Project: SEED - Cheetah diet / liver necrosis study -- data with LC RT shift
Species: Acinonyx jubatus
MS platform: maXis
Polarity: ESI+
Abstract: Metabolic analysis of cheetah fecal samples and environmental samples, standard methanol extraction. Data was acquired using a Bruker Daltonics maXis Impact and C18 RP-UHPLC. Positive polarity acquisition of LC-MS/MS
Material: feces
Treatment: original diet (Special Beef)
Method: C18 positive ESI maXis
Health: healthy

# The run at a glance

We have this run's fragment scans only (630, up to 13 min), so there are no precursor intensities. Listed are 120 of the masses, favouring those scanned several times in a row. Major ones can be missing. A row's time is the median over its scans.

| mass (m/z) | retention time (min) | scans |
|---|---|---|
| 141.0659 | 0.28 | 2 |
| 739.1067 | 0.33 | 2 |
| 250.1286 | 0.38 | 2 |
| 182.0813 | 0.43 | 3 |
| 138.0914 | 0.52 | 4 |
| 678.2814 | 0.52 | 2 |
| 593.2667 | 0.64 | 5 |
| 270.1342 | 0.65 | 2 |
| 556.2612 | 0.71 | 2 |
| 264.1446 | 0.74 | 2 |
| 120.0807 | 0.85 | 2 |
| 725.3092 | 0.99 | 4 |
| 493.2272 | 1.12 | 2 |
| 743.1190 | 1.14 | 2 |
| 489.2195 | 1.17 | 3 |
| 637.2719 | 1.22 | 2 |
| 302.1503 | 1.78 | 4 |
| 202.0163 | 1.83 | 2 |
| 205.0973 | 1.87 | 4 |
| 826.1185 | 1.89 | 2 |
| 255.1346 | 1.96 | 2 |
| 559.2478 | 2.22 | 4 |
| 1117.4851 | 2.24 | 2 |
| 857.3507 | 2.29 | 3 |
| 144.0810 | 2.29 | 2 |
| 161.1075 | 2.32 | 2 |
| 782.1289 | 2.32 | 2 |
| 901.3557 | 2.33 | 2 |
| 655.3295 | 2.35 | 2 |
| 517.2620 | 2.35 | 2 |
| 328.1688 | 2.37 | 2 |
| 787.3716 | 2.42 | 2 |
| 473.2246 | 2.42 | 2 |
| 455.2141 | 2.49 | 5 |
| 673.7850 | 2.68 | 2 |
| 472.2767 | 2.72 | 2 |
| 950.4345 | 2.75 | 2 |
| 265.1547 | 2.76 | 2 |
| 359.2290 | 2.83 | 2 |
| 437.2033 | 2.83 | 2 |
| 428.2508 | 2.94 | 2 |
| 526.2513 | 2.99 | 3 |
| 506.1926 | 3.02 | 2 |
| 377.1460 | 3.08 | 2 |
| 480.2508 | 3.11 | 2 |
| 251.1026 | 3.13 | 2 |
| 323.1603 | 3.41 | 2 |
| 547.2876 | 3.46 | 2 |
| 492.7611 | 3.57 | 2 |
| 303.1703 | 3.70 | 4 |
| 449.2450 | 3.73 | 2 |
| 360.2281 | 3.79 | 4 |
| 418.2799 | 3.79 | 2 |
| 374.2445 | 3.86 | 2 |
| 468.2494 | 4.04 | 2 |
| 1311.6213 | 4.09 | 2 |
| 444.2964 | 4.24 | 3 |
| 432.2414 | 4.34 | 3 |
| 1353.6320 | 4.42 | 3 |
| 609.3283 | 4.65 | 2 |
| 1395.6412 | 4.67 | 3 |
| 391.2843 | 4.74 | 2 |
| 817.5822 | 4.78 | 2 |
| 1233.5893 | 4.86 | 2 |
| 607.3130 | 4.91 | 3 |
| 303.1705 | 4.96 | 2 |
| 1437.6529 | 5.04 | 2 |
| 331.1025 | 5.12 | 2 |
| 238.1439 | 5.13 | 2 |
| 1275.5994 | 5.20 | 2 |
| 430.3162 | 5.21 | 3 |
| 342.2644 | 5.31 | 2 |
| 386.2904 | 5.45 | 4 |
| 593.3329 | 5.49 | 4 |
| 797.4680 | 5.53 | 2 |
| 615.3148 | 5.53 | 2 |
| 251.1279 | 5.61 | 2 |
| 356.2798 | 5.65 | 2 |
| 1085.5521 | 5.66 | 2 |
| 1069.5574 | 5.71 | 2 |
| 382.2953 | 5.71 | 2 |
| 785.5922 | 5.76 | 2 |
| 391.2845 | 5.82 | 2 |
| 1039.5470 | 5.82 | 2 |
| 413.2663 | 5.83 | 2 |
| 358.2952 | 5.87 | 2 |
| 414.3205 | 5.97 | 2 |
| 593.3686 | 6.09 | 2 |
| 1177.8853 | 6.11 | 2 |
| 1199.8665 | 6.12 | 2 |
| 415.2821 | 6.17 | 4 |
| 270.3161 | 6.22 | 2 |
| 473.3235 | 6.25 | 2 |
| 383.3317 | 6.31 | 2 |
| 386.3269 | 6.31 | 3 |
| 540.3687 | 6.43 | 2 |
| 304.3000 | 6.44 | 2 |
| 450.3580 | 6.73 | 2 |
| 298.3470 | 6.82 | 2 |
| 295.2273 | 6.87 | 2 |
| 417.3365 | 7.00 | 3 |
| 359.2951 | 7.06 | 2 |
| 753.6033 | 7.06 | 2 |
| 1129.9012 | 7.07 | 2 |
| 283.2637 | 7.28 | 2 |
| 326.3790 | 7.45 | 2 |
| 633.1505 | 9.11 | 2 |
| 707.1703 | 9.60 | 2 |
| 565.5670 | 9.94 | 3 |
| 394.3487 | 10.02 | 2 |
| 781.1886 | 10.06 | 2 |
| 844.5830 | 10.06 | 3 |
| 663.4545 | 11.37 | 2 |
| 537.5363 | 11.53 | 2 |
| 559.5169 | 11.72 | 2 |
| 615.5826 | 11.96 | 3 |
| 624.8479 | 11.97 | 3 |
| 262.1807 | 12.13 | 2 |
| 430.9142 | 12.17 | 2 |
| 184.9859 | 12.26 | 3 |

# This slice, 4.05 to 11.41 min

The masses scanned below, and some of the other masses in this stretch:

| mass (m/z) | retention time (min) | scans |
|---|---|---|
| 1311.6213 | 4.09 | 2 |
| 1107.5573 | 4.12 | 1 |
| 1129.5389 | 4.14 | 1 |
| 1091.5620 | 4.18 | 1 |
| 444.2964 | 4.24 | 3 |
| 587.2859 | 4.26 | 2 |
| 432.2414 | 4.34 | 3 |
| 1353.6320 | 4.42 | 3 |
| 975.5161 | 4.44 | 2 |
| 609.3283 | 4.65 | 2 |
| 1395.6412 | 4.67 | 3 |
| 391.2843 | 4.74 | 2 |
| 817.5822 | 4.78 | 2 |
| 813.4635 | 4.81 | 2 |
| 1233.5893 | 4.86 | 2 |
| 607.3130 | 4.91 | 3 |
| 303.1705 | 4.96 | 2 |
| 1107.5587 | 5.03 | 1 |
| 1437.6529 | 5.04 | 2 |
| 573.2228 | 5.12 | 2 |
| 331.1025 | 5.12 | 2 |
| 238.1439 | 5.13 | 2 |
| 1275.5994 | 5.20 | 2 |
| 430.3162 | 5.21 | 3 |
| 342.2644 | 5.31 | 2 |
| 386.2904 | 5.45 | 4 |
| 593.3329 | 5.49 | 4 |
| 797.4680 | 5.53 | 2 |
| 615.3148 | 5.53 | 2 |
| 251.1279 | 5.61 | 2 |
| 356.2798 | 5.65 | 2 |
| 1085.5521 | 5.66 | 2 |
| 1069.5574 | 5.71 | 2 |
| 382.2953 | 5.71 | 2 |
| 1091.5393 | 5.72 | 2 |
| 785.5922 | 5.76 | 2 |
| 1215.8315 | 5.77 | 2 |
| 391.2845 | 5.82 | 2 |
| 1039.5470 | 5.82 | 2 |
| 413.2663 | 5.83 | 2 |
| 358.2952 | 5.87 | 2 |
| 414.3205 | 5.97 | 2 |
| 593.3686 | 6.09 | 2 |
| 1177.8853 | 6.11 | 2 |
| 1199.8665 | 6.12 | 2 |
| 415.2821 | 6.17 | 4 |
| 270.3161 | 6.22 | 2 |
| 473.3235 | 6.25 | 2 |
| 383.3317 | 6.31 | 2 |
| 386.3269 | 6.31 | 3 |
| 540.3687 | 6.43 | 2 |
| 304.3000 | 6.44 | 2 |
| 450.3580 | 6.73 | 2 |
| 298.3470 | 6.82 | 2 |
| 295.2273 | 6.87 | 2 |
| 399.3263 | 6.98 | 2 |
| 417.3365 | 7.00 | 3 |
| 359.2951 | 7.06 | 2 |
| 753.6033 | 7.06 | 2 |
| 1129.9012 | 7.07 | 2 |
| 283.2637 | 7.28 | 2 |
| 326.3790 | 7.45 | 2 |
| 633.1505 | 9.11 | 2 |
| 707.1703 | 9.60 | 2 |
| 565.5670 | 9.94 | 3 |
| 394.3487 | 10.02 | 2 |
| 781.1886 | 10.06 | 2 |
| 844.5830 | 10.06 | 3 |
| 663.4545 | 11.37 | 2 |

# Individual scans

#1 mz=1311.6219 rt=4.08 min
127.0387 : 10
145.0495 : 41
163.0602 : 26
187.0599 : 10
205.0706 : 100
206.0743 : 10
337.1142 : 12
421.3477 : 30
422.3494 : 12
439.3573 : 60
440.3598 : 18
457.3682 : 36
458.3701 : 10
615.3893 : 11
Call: Composition C61H99O30+; not identified further. (p = 0.98). Class: Organooxygen compounds.
Peak formulas, by exact mass:
  127.0387 = C6H7O3+
  145.0495 = C6H9O4+
  163.0602 = C6H11O5+
  187.0599 = C8H11O5+
  205.0706 = C8H13O6+
  337.1142 = C13H21O10+
  421.3477 = C30H45O+
  439.3573 = C30H47O2+
  457.3682 = C30H49O3+

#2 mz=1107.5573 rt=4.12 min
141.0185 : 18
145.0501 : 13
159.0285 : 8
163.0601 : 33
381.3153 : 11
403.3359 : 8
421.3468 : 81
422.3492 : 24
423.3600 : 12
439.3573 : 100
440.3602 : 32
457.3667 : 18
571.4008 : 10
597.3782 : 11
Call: Level 3: C53H86O24 | [M+H]+ | CC1(C)CC2C3=CCC4C5(C)CCC(OC6OC(C(=O)O)C(O)C(O)C6OC6OC(CO)C(O)C(O)C6O)C(C)(CO)C5CCC4(C)C3(C)CCC2(C)C(OC2OCC(O)C(OC3OC(CO)C(O)C(O)C3O)C2O)C1O or isomer.
Peak formulas, by exact mass:
  141.0185 = C6H5O4+
  145.0501 = C6H9O4+
  159.0285 = C6H7O5+
  163.0601 = C6H11O5+
  381.3153 = C27H41O+
  403.3359 = C30H43+
  421.3468 = C30H45O+
  439.3573 = C30H47O2+
  457.3667 = C30H49O3+

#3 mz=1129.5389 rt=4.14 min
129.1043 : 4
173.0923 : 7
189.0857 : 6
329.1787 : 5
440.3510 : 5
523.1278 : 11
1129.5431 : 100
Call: Appears at about the same time as scan 2, and the two masses fit one molecule, C53H86O24, as [M+H]+ there and [M+Na]+ here. The ion is then C53H86NaO24+.

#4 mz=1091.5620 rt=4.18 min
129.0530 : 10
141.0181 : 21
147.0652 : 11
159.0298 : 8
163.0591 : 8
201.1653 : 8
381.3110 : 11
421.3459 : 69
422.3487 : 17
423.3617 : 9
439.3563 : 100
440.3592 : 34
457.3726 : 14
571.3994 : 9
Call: Tentative composition C53H87O23+. The call may need more than this one scan. (p = 0.61).
Peak formulas, by exact mass:
  141.0181 = C6H5O4+
  147.0652 = C6H11O4+
  159.0298 = C6H7O5+
  421.3459 = C30H45O+
  423.3617 = C30H47O+
  439.3563 = C30H47O2+

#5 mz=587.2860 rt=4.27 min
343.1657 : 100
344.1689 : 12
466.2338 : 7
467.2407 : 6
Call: Likely formula C33H38N4O6 ([M+H]+, ion C33H39N4O6+). (p = 0.98).
Possible structures for C33H38N4O6 [M+H]+ (probability):
  0.13 C=CC1=C(C)C(Cc2[nH]c(C=C3N=C(CC4NC(=O)C(C)=C4C=C)C(C)=C3CCC(=O)O)c(CCC(=O)O)c2C)NC1=O (in silico)
  0.87 other
Peak formulas, by exact mass:
  343.1657 = C19H23N2O4+
  466.2338 = C26H32N3O5+ (C7H7NO lost)

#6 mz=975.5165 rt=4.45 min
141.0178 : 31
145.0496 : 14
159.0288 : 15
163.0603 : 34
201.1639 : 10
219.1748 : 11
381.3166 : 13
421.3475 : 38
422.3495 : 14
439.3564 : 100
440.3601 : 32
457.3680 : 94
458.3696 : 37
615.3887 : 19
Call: Likely formula C48H78O20 ([M+H]+, ion C48H79O20+). (p = 0.94).
Peak formulas, by exact mass:
  141.0178 = C6H5O4+
  145.0496 = C6H9O4+
  159.0288 = C6H7O5+
  163.0603 = C6H11O5+
  201.1639 = C15H21+
  219.1748 = C15H23O+
  381.3166 = C27H41O+
  421.3475 = C30H45O+
  439.3564 = C30H47O2+
  457.3680 = C30H49O3+
  615.3887 = C36H55O8+

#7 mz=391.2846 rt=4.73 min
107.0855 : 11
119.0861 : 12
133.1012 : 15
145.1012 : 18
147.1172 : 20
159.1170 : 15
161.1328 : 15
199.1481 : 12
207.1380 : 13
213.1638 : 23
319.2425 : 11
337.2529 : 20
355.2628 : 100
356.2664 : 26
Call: Composition C24H39O4+; not identified further. (p = 1.00). Class: Steroids and steroid derivatives.
Peak formulas, by exact mass:
  107.0855 = C8H11+
  119.0861 = C9H11+
  133.1012 = C10H13+
  145.1012 = C11H13+
  147.1172 = C11H15+
  159.1170 = C12H15+
  161.1328 = C12H17+
  199.1481 = C15H19+ (C9H20O4 lost)
  207.1380 = C13H19O2+ (C11H20O2 lost)
  213.1638 = C16H21+ (C8H18O4 lost)
  319.2425 = C24H31+
  337.2529 = C24H33O+ (3 H2O lost)
  355.2628 = C24H35O2+ (2 H2O lost)

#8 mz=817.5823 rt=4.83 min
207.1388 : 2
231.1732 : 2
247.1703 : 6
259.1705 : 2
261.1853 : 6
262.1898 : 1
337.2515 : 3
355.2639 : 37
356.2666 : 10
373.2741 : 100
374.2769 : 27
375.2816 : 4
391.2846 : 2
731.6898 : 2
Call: Composition C48H81O10+; not identified further. (p = 1.00). Class: Steroids and steroid derivatives.
Peak formulas, by exact mass:
  247.1703 = C16H23O2+
  261.1853 = C17H25O2+
  355.2639 = C24H35O2+
  373.2741 = C24H37O3+

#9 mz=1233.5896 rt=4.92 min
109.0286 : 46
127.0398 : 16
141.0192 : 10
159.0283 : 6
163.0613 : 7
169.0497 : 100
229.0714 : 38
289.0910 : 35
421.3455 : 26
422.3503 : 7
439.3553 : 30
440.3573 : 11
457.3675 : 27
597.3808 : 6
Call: Composition C59H93O27+; not identified further. (p = 0.97). Class: Organooxygen compounds.
Peak formulas, by exact mass:
  109.0286 = C6H5O2+
  127.0398 = C6H7O3+
  141.0192 = C6H5O4+
  159.0283 = C6H7O5+
  169.0497 = C8H9O4+
  229.0714 = C10H13O6+
  457.3675 = C30H49O3+

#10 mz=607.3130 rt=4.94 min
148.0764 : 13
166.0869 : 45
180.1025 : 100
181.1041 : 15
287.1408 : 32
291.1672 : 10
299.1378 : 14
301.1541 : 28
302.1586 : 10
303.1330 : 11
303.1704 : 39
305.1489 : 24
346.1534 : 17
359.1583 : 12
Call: Likely formula C33H42N4O7 ([M+H]+, ion C33H43N4O7+). (p = 0.93). Class: Tetrapyrroles and derivatives.
Peak formulas, by exact mass:
  148.0764 = C9H10NO+
  166.0869 = C9H12NO2+
  180.1025 = C10H14NO2+
  291.1672 = C11H23N4O5+
  301.1541 = C17H21N2O3+
  303.1704 = C17H23N2O3+
  305.1489 = C16H21N2O4+
  346.1534 = C18H22N2O5+•

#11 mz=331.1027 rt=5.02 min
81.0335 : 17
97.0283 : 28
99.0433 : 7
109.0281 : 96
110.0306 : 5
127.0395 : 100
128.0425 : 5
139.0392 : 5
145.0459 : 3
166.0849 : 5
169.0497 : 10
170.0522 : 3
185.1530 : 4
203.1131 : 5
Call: Composition C14H19O9+; not identified further. (p = 1.00). Class: Carboxylic acids and derivatives.
Possible structures for C14H20O10 [M+H-H2O]+ (probability):
  0.18 CC(=O)OCC1OC(O)C(OC(C)=O)C(OC(C)=O)C1OC(C)=O
  0.82 other
Peak formulas, by exact mass:
  81.0335 = C5H5O+
  97.0283 = C5H5O2+
  99.0433 = C5H7O2+
  109.0281 = C6H5O2+
  127.0395 = C6H7O3+
  139.0392 = C7H7O3+ (C7H12O6 lost)
  169.0497 = C8H9O4+ (C6H10O5 lost)

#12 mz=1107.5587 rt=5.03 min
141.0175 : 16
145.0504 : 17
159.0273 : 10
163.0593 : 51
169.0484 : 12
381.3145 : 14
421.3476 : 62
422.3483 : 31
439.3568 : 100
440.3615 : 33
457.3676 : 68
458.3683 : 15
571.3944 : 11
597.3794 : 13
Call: [M+H]+ of C53H86O24; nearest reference C1(C(=O)O)OC(OC2CCC3(C)C(CCC4(C)C3CC=C3C5CC(C)(C)C(O)C(OC6OCC(O)C(OC7OC(CO)C(O)C(O)C7O)C6O)C5(C)CCC34C)C2(C)CO)C(OC2OC(CO)C(O)C(O)C2O)C(O)C1O, or a close isomer.
Peak formulas, by exact mass:
  141.0175 = C6H5O4+
  145.0504 = C6H9O4+
  163.0593 = C6H11O5+
  381.3145 = C27H41O+
  421.3476 = C30H45O+
  439.3568 = C30H47O2+
  457.3676 = C30H49O3+

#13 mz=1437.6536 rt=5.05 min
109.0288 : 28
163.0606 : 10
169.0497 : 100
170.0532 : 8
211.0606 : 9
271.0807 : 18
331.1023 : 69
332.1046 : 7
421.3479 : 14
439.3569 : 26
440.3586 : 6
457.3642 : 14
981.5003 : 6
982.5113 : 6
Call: Tentative: soyasaponin Ab (C67H104O33, [M+H]+), CC(=O)OCC1OC(OC2C(O)COC(OC3C(O)C(C)(C)CC4C5=CCC6C7(C)CCC(OC8OC(C(=O)O)C(O)C(O)C8OC8OC(CO)C(O)C(O)C8OC8OC(CO)C(O)C(O)C8O)C(C)(CO)C7CCC6(C)C5(C)CCC43C)C2O)C(OC(C)=O)C(OC(C)=O)C1OC(C)=O, or a close isomer.

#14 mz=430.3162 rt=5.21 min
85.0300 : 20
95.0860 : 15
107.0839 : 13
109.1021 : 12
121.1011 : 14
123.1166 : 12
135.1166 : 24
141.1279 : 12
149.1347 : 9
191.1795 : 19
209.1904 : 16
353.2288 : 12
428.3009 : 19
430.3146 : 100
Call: Composition C23H44NO6+; not identified further. (p = 0.95).
Peak formulas, by exact mass:
  95.0860 = C7H11+
  109.1021 = C8H13+
  121.1011 = C9H13+
  123.1166 = C9H15+
  135.1166 = C10H15+
  141.1279 = C9H17O+
  191.1795 = C14H23+
  209.1904 = C14H25O+
  430.3146 = C23H44NO6+ (precursor)

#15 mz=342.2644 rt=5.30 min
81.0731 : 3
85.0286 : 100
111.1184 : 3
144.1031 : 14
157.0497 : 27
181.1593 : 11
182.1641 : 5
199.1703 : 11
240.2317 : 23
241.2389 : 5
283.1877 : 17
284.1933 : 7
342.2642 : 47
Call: Composition C19H36NO4+; not identified further. (p = 1.00). Class: Fatty Acyls.
Peak formulas, by exact mass:
  85.0286 = C4H5O2+
  157.0497 = C7H9O4+ (C12H27N lost)
  181.1593 = C12H21O+ (C7H15NO3 lost)
  199.1703 = C12H23O2+ (C7H13NO2 lost)
  240.2317 = C15H30NO+ (C4H6O3 lost)
  342.2642 = C19H36NO4+ (precursor)

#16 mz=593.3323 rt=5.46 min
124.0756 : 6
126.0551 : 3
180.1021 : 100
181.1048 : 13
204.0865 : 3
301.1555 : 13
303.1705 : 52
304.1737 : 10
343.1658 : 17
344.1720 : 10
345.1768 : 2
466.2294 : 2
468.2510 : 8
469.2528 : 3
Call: Likely formula C33H44N4O6 ([M+H]+, ion C33H45N4O6+). (p = 0.99). Class: Tetrapyrroles and derivatives.
Possible structures for C33H44N4O6 [M+H]+ (probability):
  0.47 Urobilinogen, CCC1=C(C)C(Cc2[nH]c(Cc3[nH]c(CC4NC(=O)C(C)=C4CC)c(C)c3CCC(=O)O)c(CCC(=O)O)c2C)NC1=O
  0.14 CCC1=C(C)C(Cc2[nH]c(Cc3[nH]c(CC4NC(=O)C(CC)=C4C)c(C)c3CCC(=O)O)c(CCC(=O)O)c2C)NC1=O
  0.39 other
Peak formulas, by exact mass:
  124.0756 = C7H10NO+
  180.1021 = C10H14NO2+
  301.1555 = C17H21N2O3+
  303.1705 = C17H23N2O3+
  343.1658 = C19H23N2O4+

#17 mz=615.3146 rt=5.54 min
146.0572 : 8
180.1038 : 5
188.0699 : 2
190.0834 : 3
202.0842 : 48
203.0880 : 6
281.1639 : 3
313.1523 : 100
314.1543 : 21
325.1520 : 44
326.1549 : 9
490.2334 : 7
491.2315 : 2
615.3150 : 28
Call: Elutes with scan 16, and together they fit one molecule, C33H44N4O6, as [M+H]+ there and [M+Na]+ here. Likely Urobilinogen, CCC1=C(C)C(Cc2[nH]c(Cc3[nH]c(CC4NC(=O)C(C)=C4CC)c(C)c3CCC(=O)O)c(CCC(=O)O)c2C)NC1=O (C33H44N4O6, [M+Na]+). (p = 0.72). Class: Tetrapyrroles and derivatives.
Possible structures for C33H44N4O6 [M+Na]+ (probability):
  0.72 Urobilinogen, CCC1=C(C)C(Cc2[nH]c(Cc3[nH]c(CC4NC(=O)C(C)=C4CC)c(C)c3CCC(=O)O)c(CCC(=O)O)c2C)NC1=O
  0.08 CCC1=C(C)C(Cc2[nH]c(Cc3[nH]c(CC4NC(=O)C(CC)=C4C)c(C)c3CCC(=O)O)c(CCC(=O)O)c2C)NC1=O
  0.20 other
Peak formulas, by exact mass:
  146.0572 = C7H9NNaO+
  202.0842 = C10H13NNaO2+
  313.1523 = C16H22N2NaO3+
  490.2334 = C28H32N3O5+ (C5H12NNaO lost)
  615.3150 = C33H44N4NaO6+ (precursor)

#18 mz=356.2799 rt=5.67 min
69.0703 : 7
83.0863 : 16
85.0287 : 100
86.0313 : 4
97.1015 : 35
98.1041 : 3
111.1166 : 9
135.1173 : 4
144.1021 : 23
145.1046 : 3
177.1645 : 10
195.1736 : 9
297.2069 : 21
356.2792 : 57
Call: CAR 13:1, C20H37NO4, [M+H]+; acylcarnitine by its class-specific fragments.
Peak formulas, by exact mass:
  69.0703 = C5H9+
  83.0863 = C6H11+
  85.0287 = C4H5O2+
  97.1015 = C7H13+
  111.1166 = C8H15+
  144.1021 = C7H14NO2+
  177.1645 = C13H21+ (C7H17NO4 lost)
  195.1736 = C13H23O+ (C7H15NO3 lost)
  297.2069 = C17H29O4+ (C3H9N lost)
  356.2792 = C20H38NO4+ (precursor)

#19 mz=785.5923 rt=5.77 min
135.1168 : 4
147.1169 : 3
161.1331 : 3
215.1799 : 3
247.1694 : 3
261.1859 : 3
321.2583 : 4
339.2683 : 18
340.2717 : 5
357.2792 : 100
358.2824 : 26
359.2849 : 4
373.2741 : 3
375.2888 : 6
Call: Composition C48H81O8+; not identified further. (p = 1.00).
Peak formulas, by exact mass:
  321.2583 = C24H33+
  339.2683 = C24H35O+
  357.2792 = C24H37O2+
  375.2888 = C24H39O3+

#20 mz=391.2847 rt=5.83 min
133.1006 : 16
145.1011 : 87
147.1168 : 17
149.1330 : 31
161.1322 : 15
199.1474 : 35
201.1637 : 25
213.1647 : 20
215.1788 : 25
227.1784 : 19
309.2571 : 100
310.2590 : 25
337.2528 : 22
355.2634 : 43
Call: Neutral formula C24H38O4 ([M+H]+); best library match 12-Ketolithocholic acid, SMILES C12CC(=O)C3(C)C(C(C)CCC(=O)O)CCC3C1CCC1CC(O)CCC12C.
Peak formulas, by exact mass:
  133.1006 = C10H13+
  145.1011 = C11H13+
  147.1168 = C11H15+
  149.1330 = C11H17+
  161.1322 = C12H17+
  199.1474 = C15H19+ (C9H20O4 lost)
  201.1637 = C15H21+ (C9H18O4 lost)
  213.1647 = C16H21+ (C8H18O4 lost)
  215.1788 = C16H23+ (C8H16O4 lost)
  309.2571 = C23H33+
  337.2528 = C24H33O+ (3 H2O lost)
  355.2634 = C24H35O2+ (2 H2O lost)

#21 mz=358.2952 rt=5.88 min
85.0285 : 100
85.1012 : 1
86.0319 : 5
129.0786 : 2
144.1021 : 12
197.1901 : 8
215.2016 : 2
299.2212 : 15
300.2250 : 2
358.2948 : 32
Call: CAR 13:0, C20H39NO4, [M+H]+; acylcarnitine by its class-specific fragments. Branching and the place of the chain on the backbone are not determined.
Peak formulas, by exact mass:
  85.0285 = C4H5O2+
  144.1021 = C7H14NO2+
  197.1901 = C13H25O+ (C7H15NO3 lost)
  299.2212 = C17H31O4+ (C3H9N lost)
  358.2948 = C20H40NO4+ (precursor)

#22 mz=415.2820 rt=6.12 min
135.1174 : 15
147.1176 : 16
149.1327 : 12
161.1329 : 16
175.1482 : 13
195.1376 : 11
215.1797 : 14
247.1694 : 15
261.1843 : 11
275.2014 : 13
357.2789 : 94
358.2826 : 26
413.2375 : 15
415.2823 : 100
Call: Composition C24H40NaO4+; not identified further. (p = 1.00). Class: Steroids and steroid derivatives. Possibly formed in the source.
Peak formulas, by exact mass:
  135.1174 = C10H15+
  147.1176 = C11H15+
  149.1327 = C11H17+
  161.1329 = C12H17+
  175.1482 = C13H19+
  195.1376 = C12H19O2+
  215.1797 = C16H23+
  247.1694 = C16H23O2+ (C8H17NaO2 lost)
  261.1843 = C17H25O2+ (C7H15NaO2 lost)
  275.2014 = C18H27O2+ (C6H13NaO2 lost)
  357.2789 = C24H37O2+
  415.2823 = C24H40NaO4+ (precursor)

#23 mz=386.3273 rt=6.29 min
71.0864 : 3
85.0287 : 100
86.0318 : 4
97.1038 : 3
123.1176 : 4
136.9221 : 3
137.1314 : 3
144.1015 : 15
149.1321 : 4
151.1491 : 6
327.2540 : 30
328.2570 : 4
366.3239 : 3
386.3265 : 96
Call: Level 3: CAR 15:0 | C22H43NO4 | [M+H]+. Branching and the place of the chain on the backbone are not determined.
Peak formulas, by exact mass:
  85.0287 = C4H5O2+
  123.1176 = C9H15+
  144.1015 = C7H14NO2+
  151.1491 = C11H19+
  327.2540 = C19H35O4+ (C3H9N lost)
  386.3265 = C22H44NO4+ (precursor)

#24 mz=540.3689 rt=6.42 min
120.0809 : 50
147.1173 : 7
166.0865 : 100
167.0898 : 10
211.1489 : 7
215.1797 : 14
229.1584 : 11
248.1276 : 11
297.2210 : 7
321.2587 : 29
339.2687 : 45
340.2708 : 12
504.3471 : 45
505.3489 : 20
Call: [M+H]+, C33H49NO5, CC(CCC(=O)NC(Cc1ccccc1)C(=O)O)C1CCC2C3CCC4CC(O)CCC4(C)C3CC(O)C12C, Phe-DCA [level 2] Ambiguous: Phenylalanine conjugated chenodeoxycholic acid (CC(CCC(=O)NC(Cc1ccccc1)C(=O)O)C1CCC2C3C(O)CC4CC(O)CCC4(C)C3CCC12C) fits too.
Peak formulas, by exact mass:
  120.0809 = C8H10N+
  147.1173 = C11H15+
  166.0865 = C9H12NO2+
  211.1489 = C16H19+
  215.1797 = C16H23+
  229.1584 = C16H21O+
  248.1276 = C14H18NO3+
  297.2210 = C21H29O+
  321.2587 = C24H33+
  339.2687 = C24H35O+
  504.3471 = C33H46NO3+ (2 H2O lost)

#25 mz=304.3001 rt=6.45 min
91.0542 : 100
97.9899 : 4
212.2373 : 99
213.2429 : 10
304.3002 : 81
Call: [M]+ of C21H38N: Benzododecinium, CCCCCCCCCCCC[N+](C)(C)Cc1ccccc1, or an isomer much like it. (p = 0.96).
Peak formulas, by exact mass:
  91.0542 = C7H7+
  212.2373 = C14H30N+ (C7H8 lost)
  304.3002 = C21H38N+ (precursor)

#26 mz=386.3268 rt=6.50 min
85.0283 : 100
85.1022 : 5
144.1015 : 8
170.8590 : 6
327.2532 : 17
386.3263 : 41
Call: Level 3: CAR 15:0 | C22H43NO4 | [M+H]+.
Peak formulas, by exact mass:
  85.0283 = C4H5O2+
  85.1022 = C6H13+
  144.1015 = C7H14NO2+
  327.2532 = C19H35O4+ (C3H9N lost)
  386.3263 = C22H44NO4+ (precursor)

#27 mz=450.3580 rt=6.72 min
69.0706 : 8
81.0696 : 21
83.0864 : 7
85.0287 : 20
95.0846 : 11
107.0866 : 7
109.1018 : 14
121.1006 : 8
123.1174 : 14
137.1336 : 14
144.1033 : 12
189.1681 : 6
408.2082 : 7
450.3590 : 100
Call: Composition C27H48NO4+; not identified further. (p = 1.00). Class: Prenol lipids.
Peak formulas, by exact mass:
  69.0706 = C5H9+
  81.0696 = C6H9+
  83.0864 = C6H11+
  85.0287 = C4H5O2+
  95.0846 = C7H11+
  107.0866 = C8H11+
  109.1018 = C8H13+
  121.1006 = C9H13+
  123.1174 = C9H15+
  450.3590 = C27H48NO4+ (precursor)

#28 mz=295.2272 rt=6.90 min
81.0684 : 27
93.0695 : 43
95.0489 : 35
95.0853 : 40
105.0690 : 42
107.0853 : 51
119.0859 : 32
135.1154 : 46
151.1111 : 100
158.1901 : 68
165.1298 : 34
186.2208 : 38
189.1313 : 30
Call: Likely formula C18H30O3 ([M+H]+, ion C18H31O3+). (p = 0.91).
Peak formulas, by exact mass:
  93.0695 = C7H9+
  95.0489 = C6H7O+
  95.0853 = C7H11+
  105.0690 = C8H9+ (C10H22O3 lost)
  107.0853 = C8H11+ (C10H20O3 lost)
  119.0859 = C9H11+ (C9H20O3 lost)
  151.1111 = C10H15O+ (C8H16O2 lost)

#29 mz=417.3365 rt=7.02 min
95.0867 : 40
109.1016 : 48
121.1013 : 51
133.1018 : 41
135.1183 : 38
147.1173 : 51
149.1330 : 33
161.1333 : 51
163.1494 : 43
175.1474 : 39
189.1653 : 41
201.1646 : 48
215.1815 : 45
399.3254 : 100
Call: Composition C27H45O3+; not identified further. (p = 1.00).
Peak formulas, by exact mass:
  109.1016 = C8H13+
  121.1013 = C9H13+
  133.1018 = C10H13+
  147.1173 = C11H15+
  149.1330 = C11H17+
  161.1333 = C12H17+
  175.1474 = C13H19+
  201.1646 = C15H21+
  399.3254 = C27H43O2+ (H2O lost)

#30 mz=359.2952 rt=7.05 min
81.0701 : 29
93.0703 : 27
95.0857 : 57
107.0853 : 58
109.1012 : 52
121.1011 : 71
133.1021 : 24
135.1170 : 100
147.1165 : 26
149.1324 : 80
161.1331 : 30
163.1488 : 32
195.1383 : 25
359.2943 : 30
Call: Composition C24H39O2+; not identified further. (p = 1.00). Class: Steroids and steroid derivatives.
Peak formulas, by exact mass:
  81.0701 = C6H9+
  93.0703 = C7H9+
  95.0857 = C7H11+
  107.0853 = C8H11+
  109.1012 = C8H13+
  121.1011 = C9H13+
  133.1021 = C10H13+
  135.1170 = C10H15+
  147.1165 = C11H15+
  149.1324 = C11H17+
  161.1331 = C12H17+ (C12H22O2 lost)
  163.1488 = C12H19+ (C12H20O2 lost)
  195.1383 = C12H19O2+ (C12H20 lost)
  359.2943 = C24H39O2+ (precursor)

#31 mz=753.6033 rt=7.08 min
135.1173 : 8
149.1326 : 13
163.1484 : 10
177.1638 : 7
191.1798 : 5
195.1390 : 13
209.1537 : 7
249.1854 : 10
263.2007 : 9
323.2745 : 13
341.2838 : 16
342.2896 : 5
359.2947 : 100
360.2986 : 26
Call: Composition C48H81O6+; not identified further. (p = 1.00). Class: Steroids and steroid derivatives.
Peak formulas, by exact mass:
  135.1173 = C10H15+
  149.1326 = C11H17+
  163.1484 = C12H19+
  177.1638 = C13H21+
  191.1798 = C14H23+
  195.1390 = C12H19O2+
  209.1537 = C13H21O2+
  249.1854 = C16H25O2+
  263.2007 = C17H27O2+
  323.2745 = C24H35+
  341.2838 = C24H37O+
  359.2947 = C24H39O2+

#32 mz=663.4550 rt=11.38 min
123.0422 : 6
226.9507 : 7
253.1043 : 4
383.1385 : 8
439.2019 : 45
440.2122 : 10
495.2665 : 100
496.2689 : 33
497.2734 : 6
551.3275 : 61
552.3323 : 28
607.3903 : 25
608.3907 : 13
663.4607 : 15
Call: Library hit: Tris(2,4-di-tert-butylphenyl)phosphate; C42H63O4P; [M+H]+; c1(C(C)(C)C)cc(C(C)(C)C)ccc1OP(=O)(Oc1ccc(C(C)(C)C)cc1C(C)(C)C)Oc1ccc(C(C)(C)C)cc1C(C)(C)C. (Organic phosphoric acids and derivatives).
Peak formulas, by exact mass:
  440.2122 = C26H33O4P+•
  495.2665 = C30H40O4P+ (C12H24 lost)
  551.3275 = C34H48O4P+ (C8H16 lost)
  607.3903 = C38H56O4P+ (C4H8 lost)
  663.4607 = C42H64O4P+ (precursor)

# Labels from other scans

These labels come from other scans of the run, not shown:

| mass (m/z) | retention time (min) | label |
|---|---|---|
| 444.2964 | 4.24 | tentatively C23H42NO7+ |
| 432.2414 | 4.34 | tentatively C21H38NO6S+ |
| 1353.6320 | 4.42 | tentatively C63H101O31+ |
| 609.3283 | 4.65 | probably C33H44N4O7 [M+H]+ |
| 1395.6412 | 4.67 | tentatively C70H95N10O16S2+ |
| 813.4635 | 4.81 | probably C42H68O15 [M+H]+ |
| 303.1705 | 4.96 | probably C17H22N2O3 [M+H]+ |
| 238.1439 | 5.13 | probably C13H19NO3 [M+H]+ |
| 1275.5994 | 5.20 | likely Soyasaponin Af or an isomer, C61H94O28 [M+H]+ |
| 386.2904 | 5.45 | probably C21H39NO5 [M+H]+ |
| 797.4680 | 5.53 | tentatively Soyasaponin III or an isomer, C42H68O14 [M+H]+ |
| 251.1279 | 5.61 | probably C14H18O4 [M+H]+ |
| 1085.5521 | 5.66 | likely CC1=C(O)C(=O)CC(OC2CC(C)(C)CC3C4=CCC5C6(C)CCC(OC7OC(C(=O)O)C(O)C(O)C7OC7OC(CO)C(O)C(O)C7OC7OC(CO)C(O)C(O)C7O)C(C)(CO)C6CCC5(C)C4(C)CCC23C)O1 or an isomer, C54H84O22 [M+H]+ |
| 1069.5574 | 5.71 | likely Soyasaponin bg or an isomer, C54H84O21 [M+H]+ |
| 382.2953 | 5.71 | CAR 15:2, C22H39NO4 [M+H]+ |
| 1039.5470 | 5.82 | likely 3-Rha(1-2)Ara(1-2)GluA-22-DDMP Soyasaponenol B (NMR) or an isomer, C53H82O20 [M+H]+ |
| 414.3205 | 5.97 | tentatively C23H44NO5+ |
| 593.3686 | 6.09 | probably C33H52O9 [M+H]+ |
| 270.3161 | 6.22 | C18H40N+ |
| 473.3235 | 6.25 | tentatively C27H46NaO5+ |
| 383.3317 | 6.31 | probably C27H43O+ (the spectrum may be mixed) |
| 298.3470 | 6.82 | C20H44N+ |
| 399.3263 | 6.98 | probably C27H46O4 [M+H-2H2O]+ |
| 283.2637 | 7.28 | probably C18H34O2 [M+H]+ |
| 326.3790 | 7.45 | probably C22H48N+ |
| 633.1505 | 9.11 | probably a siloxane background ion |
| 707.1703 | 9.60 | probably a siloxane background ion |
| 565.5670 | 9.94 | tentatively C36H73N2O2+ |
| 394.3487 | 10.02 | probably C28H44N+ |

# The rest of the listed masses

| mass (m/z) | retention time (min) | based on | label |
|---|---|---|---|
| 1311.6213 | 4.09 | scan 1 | C61H99O30+ |
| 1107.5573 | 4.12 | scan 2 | tentatively CC1(C)CC2C3=CCC4C5(C)CCC(OC6OC(C(=O)O)C(O)C(O)C6OC6OC(CO)C(O)C(O)C6O)C(C)(CO)C5CCC4(C)C3(C)CCC2(C)C(OC2OCC(O)C(OC3OC(CO)C(O)C(O)C3O)C2O)C1O or an isomer, C53H86O24 [M+H]+ |
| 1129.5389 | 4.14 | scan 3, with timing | probably [M+Na]+ of the molecule that gives 1107.5573 (C53H86O24) |
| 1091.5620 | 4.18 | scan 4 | tentatively C53H87O23+ |
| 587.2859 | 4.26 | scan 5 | probably C33H38N4O6 [M+H]+ |
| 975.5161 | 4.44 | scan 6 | probably C48H78O20 [M+H]+ |
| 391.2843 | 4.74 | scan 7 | C24H39O4+ |
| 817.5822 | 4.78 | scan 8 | C48H81O10+ |
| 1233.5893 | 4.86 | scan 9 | C59H93O27+ |
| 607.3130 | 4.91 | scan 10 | probably C33H42N4O7 [M+H]+ |
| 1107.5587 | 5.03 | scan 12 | tentatively CC1(C)CC2C3=CCC4C5(C)CCC(OC6OC(C(=O)O)C(O)C(O)C6OC6OC(CO)C(O)C(O)C6O)C(C)(CO)C5CCC4(C)C3(C)CCC2(C)C(OC2OCC(O)C(OC3OC(CO)C(O)C(O)C3O)C2O)C1O or an isomer, C53H86O24 [M+H]+ |
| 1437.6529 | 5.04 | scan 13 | tentatively soyasaponin Ab or an isomer, C67H104O33 [M+H]+ |
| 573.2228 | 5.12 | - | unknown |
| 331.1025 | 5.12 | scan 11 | C14H19O9+ |
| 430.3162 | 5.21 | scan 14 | C23H44NO6+ |
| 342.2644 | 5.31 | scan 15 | C19H36NO4+ |
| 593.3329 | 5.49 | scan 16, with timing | probably [M+H]+ of the molecule that gives 615.3148 (likely Urobilinogen) |
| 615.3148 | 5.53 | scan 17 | likely Urobilinogen, C33H44N4O6 [M+Na]+ |
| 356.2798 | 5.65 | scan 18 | CAR 13:1, C20H37NO4 [M+H]+ |
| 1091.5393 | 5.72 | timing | probably [M+Na]+ of the molecule that gives 1069.5574 (likely Soyasaponin bg or an isomer) |
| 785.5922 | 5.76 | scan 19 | C48H81O8+ |
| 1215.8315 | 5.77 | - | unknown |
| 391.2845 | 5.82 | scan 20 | putatively 12-Ketolithocholic acid, C24H38O4 [M+H]+ |
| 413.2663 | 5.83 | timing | probably [M+Na]+ of the molecule that gives 391.2845 (putatively 12-Ketolithocholic acid) |
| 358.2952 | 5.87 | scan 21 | CAR 13:0, C20H39NO4 [M+H]+ |
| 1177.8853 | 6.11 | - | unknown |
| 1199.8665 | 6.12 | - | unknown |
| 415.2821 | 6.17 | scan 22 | C24H40NaO4+ |
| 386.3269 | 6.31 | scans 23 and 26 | CAR 15:0, C22H43NO4 [M+H]+ |
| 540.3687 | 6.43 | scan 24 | putatively Phe-DCA or an isomer, C33H49NO5 [M+H]+ |
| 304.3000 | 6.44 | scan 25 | Benzododecinium or an isomer, C21H38N [M]+, usually a lab contaminant |
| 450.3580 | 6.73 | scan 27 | C27H48NO4+ |
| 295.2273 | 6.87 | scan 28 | probably C18H30O3 [M+H]+ |
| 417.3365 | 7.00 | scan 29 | C27H45O3+ |
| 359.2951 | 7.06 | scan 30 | C24H39O2+ |
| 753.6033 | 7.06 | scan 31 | C48H81O6+ |
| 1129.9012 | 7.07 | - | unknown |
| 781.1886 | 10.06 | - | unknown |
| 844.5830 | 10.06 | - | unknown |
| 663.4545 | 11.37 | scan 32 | putatively Tris(2,4-di-tert-butylphenyl)phosphate, C42H63O4P [M+H]+, usually a lab contaminant |

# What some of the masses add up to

- At 4.12 min, 2 masses probably come from one molecule, tentatively CC1(C)CC2C3=CCC4C5(C)CCC(OC6OC(C(=O)O)C(O)C(O)C6OC6OC(CO)C(O)C(O)C6O)C(C)(CO)C5CCC4(C)C3(C)CCC2(C)C(OC2OCC(O)C(OC3OC(CO)C(O)C(O)C3O)C2O)C1O or an isomer (C53H86O24): 1107.5573 [M+H]+ and 1129.5389 [M+Na]+.
- At 5.53 min, 2 masses probably come from one molecule, likely Urobilinogen (C33H44N4O6): 615.3148 [M+Na]+ and 593.3329 [M+H]+.
- At 5.71 min, 2 masses probably come from one molecule, likely Soyasaponin bg or an isomer (C54H84O21): 1069.5574 [M+H]+ and 1091.5393 [M+Na]+.
- At 5.82 min, 2 masses probably come from one molecule, putatively 12-Ketolithocholic acid (C24H38O4): 391.2845 [M+H]+ and 413.2663 [M+Na]+.